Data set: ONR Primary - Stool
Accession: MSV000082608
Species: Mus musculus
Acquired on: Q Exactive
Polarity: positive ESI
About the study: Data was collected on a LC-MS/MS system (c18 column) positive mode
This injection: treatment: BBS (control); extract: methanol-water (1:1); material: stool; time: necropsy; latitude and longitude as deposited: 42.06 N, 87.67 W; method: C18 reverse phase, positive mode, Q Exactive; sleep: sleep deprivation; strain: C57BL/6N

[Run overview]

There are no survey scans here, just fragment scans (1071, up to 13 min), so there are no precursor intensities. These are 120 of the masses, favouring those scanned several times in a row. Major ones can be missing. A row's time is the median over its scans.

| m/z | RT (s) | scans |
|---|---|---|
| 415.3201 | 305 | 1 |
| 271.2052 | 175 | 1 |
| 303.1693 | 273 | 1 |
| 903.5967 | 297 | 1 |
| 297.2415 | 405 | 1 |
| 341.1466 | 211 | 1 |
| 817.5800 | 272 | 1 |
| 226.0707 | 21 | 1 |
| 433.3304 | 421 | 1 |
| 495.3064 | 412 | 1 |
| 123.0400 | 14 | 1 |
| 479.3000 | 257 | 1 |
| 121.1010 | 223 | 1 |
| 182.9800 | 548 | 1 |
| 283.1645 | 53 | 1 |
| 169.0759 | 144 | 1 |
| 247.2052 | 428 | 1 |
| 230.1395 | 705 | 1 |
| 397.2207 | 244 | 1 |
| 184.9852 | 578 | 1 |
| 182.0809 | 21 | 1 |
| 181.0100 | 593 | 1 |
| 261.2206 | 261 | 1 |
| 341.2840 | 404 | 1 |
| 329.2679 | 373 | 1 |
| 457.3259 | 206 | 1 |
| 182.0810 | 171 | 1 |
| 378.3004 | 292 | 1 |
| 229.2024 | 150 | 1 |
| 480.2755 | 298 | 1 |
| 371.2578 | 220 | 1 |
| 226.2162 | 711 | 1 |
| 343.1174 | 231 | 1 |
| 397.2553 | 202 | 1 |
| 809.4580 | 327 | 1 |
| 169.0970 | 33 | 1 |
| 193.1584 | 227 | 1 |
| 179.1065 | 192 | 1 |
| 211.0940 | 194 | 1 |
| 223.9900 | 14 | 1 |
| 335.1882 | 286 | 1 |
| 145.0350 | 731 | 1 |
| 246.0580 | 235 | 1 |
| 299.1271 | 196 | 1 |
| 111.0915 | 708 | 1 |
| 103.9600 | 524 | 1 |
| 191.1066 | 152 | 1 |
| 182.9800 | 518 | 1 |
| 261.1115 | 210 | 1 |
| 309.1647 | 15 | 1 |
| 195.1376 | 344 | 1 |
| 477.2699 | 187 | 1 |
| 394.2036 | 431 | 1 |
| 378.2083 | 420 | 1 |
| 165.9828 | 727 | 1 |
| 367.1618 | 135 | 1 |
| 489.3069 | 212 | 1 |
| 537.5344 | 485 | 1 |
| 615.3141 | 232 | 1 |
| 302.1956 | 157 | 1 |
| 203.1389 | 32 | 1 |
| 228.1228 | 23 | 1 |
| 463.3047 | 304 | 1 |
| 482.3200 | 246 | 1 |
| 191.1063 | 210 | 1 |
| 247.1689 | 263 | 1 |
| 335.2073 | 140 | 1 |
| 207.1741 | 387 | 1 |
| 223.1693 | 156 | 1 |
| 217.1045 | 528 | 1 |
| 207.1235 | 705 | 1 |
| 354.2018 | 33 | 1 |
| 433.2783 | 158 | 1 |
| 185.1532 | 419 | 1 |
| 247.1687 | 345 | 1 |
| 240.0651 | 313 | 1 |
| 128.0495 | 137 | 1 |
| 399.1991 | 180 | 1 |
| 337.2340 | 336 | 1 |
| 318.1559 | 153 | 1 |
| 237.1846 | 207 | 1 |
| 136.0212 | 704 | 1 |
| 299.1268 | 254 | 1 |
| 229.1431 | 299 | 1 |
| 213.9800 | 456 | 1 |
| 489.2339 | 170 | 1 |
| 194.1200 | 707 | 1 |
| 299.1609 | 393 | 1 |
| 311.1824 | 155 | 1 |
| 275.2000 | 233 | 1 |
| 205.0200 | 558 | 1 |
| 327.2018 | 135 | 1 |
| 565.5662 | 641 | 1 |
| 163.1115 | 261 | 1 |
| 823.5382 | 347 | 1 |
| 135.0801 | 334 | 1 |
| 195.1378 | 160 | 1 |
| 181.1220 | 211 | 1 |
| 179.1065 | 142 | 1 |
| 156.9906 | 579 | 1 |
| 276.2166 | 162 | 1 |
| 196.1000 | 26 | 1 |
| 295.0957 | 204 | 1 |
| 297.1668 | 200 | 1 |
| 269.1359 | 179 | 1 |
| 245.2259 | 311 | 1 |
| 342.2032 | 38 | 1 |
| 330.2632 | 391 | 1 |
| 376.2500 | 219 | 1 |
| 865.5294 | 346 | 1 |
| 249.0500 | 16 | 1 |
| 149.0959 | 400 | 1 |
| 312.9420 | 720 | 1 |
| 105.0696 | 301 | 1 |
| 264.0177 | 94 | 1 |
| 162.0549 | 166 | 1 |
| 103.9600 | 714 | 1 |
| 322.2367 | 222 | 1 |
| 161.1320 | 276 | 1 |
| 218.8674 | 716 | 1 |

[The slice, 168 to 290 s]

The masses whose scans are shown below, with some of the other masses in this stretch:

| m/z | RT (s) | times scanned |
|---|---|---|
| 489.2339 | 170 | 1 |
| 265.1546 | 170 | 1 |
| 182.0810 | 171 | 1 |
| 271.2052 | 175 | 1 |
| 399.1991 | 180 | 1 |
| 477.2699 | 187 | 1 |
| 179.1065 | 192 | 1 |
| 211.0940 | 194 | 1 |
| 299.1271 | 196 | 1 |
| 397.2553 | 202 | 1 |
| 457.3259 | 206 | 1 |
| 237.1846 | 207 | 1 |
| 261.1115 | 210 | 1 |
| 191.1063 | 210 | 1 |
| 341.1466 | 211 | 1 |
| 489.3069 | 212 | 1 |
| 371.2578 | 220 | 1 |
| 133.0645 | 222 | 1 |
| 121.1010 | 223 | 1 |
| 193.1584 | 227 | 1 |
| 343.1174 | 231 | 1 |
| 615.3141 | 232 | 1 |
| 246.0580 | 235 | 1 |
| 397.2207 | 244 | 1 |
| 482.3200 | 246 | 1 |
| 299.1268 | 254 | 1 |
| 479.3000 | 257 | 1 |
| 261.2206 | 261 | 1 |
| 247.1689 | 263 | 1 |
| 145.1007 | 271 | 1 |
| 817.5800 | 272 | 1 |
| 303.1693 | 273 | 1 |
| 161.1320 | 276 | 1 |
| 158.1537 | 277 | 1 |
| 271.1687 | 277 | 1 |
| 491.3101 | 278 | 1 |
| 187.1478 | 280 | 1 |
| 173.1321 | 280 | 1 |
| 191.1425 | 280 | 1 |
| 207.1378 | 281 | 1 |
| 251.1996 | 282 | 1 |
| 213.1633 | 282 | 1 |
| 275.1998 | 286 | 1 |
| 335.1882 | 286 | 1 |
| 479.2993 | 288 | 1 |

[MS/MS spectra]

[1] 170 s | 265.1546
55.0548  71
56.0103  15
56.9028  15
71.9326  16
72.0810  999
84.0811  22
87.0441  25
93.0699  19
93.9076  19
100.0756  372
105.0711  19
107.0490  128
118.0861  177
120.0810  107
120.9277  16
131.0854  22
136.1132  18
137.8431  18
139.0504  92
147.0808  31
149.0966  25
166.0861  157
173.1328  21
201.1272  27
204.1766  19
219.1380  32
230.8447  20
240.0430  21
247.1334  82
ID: Likely formula C14H20N2O3 ([M+H]+, ion C14H21N2O3+). (p = 0.97). Likely class: Carboxylic acids and derivatives.
Candidates for C14H20N2O3 [M+H]+, with the chance of each:
- Valylphenylalanine, CC(C)C(N)C(=O)NC(Cc1ccccc1)C(=O)O: 0.38
- none of these: 0.62

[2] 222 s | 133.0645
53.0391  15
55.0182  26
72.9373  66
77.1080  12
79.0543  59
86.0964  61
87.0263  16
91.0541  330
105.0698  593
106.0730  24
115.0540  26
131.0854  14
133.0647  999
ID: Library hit: cinnamaldehyde; C9H8O; [M+H]+; O=CC=Cc1ccccc1. (Phenylpropanoids and polyketides / Cinnamaldehydes)

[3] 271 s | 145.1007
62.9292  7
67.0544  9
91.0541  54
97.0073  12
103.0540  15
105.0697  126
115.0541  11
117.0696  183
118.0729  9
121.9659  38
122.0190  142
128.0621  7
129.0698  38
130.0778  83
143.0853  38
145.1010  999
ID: Fragments: 129.0698 C10H9+, 117.0696 C9H9+, 115.0541 C9H7+, 105.0697 C8H9+, 103.0540 C8H7+, 91.0541 C7H7+. Ion formula C11H13+; adduct and structure open. (p = 1.00)

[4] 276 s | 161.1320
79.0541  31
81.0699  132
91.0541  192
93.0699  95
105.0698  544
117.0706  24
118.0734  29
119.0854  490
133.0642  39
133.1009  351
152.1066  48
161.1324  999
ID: Fragments: 133.1009 C10H13+, 119.0854 C9H11+, 105.0698 C8H9+, 91.0541 C7H7+. Ion formula C12H17+; adduct and structure open. Possibly formed in the source. (p = 1.00)

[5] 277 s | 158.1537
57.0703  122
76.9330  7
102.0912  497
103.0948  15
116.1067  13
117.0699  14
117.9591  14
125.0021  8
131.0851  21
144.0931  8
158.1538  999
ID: Likely formula C9H19NO ([M+H]+, ion C9H20NO+). (p = 0.98)

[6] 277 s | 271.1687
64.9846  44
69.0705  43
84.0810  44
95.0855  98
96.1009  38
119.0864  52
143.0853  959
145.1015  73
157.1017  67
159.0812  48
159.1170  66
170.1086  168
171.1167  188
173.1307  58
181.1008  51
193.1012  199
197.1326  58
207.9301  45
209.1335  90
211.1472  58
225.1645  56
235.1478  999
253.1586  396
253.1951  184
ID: Assigned product ions: 235.1478 C18H19+, 143.0853 C11H11+. Ion formula C18H23O2+; adduct and structure open. (p = 0.99)

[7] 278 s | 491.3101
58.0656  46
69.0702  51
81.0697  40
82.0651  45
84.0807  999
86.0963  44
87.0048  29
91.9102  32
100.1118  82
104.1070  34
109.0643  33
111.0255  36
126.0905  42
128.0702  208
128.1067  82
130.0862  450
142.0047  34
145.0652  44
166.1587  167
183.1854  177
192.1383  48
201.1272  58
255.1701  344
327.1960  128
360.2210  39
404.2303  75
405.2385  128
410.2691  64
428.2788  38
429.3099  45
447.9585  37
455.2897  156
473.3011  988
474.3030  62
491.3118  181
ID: Assigned ions: 473.3011 C27H41N2O5+, 255.1701 C13H23N2O3+, 183.1854 C11H23N2+, 130.0862 C6H12NO2+, 128.0702 C6H10NO2+, 84.0807 C5H10N+. Ion formula probably C27H43N2O6+. (p = 0.77)

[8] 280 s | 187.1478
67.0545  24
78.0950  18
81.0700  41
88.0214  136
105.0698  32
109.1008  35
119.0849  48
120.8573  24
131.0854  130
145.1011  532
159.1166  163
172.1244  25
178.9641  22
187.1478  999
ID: Ion formula C14H19+; adduct and structure open. (p = 1.00)

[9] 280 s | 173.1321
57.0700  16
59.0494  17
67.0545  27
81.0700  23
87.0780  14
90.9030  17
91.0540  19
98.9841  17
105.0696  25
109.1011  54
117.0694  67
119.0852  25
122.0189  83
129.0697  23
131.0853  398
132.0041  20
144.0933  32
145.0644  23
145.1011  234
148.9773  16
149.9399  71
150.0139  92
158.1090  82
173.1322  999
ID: Fragments: 145.1011 C11H13+, 131.0853 C10H11+, 117.0694 C9H9+, 109.1011 C8H13+, 105.0696 C8H9+, 67.0545 C5H7+. Ion formula C13H17+; adduct and structure open. (p = 1.00).
Candidates, with the chance of each:
- 4,6,7-trimethyl-1,2,3,4-tetrahydronaphthalen-1-ol, Cc1cc2c(cc1C)C(O)CCC2C as [M+H-H2O]+: 0.05
- 2,2,4,7-tetramethyl-1,3-dihydroinden-1-ol, Cc1ccc(C)c2c1CC(C)(C)C2O as [M+H-H2O]+: 0.04
- 1,1,6-Trimethyl-1,2-dihydronaphthalene, Cc1ccc2c(c1)C=CCC2(C)C as [M+H]+: 0.03
- none of these: 0.88

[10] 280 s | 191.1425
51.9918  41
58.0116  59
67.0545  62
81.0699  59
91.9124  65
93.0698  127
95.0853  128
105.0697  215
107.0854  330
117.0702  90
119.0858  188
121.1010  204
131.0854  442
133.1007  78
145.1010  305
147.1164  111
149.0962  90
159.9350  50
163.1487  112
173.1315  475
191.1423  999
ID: Assigned ions: 173.1315 C13H17+, 131.0854 C10H11+. Ion formula C13H19O+; adduct and structure open. (p = 1.00)

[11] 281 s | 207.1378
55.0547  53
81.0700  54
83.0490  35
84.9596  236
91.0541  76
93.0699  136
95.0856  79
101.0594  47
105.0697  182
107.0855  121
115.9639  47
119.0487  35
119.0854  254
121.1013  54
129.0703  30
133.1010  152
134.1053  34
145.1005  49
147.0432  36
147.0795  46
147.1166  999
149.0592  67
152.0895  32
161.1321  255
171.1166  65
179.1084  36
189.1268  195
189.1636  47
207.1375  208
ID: Ion formula C13H19O2+; adduct and structure open. (p = 1.00)

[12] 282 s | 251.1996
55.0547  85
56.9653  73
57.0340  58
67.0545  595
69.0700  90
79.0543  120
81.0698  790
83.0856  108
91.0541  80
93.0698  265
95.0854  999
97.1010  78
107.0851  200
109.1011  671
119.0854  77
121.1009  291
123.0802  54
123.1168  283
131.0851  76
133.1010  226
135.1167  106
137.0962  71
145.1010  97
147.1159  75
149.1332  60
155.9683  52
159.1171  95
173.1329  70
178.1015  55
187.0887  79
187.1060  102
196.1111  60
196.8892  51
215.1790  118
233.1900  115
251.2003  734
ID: Assigned ions: 123.1168 C9H15+, 121.1009 C9H13+, 109.1011 C8H13+, 95.0854 C7H11+, 81.0698 C6H9+, 67.0545 C5H7+. Ion formula C16H27O2+; adduct and structure open. (p = 1.00) Likely class: Fatty Acyls.

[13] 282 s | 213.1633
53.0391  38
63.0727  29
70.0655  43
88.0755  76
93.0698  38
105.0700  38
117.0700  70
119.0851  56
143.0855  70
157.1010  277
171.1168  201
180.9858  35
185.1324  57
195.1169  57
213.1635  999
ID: Precursor ion composition C16H21+; no structure assigned.

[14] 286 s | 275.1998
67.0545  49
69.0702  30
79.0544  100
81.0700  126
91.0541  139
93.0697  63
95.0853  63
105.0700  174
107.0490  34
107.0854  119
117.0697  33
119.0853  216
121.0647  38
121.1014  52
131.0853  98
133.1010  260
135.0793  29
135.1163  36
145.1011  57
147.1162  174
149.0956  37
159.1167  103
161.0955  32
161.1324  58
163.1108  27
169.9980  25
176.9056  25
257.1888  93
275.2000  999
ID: Ion formula C18H27O2+; adduct and structure open. (p = 1.00) Likely class: Fatty Acyls.

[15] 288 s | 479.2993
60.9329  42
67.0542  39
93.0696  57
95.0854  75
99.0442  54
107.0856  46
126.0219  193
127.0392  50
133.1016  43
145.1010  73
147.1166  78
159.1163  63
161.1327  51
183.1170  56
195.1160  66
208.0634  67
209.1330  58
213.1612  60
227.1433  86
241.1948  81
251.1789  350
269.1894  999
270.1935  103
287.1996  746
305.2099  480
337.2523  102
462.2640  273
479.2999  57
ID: Likely formula C27H42O7 ([M+H]+, ion C27H43O7+). (p = 0.92) Likely class: Steroids and steroid derivatives.

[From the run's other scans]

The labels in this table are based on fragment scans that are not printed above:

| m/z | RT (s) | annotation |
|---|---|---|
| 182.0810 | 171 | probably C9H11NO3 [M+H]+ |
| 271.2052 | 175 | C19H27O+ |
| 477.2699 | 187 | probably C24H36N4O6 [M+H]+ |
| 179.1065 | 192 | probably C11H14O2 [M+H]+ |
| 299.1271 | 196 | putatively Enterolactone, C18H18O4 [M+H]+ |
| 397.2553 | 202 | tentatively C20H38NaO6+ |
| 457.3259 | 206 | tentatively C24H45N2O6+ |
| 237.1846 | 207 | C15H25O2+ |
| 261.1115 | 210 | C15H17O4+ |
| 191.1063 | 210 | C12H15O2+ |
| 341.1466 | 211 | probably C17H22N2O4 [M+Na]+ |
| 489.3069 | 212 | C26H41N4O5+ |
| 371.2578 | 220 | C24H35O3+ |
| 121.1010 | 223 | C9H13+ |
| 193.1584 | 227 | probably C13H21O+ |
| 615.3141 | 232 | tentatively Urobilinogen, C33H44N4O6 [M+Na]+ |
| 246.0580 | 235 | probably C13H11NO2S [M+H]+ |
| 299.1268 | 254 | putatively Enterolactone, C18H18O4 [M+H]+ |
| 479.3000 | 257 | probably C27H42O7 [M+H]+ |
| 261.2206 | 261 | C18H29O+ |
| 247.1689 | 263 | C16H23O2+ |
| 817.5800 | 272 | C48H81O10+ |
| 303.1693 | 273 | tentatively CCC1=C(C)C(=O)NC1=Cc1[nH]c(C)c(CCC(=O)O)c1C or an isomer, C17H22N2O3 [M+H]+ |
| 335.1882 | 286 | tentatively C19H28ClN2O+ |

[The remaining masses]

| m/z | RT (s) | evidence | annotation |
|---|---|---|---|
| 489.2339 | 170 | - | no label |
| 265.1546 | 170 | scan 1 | probably C14H20N2O3 [M+H]+ |
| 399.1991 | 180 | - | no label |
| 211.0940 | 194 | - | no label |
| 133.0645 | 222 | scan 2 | putatively cinnamaldehyde, C9H8O [M+H]+ |
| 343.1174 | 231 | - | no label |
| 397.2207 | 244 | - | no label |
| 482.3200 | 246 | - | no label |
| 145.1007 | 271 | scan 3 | C11H13+ |
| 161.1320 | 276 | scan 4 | C12H17+ |
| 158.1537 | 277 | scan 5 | probably C9H19NO [M+H]+ |
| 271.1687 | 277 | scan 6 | C18H23O2+ |
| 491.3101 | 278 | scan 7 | tentatively C27H43N2O6+ |
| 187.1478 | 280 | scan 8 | C14H19+ |
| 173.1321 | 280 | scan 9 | C13H17+ |
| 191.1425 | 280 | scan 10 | C13H19O+ |
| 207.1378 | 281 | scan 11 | C13H19O2+ |
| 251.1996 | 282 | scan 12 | C16H27O2+ |
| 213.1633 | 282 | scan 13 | C16H21+ |
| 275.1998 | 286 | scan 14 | C18H27O2+ |
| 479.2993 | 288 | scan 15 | probably C27H42O7 [M+H]+ |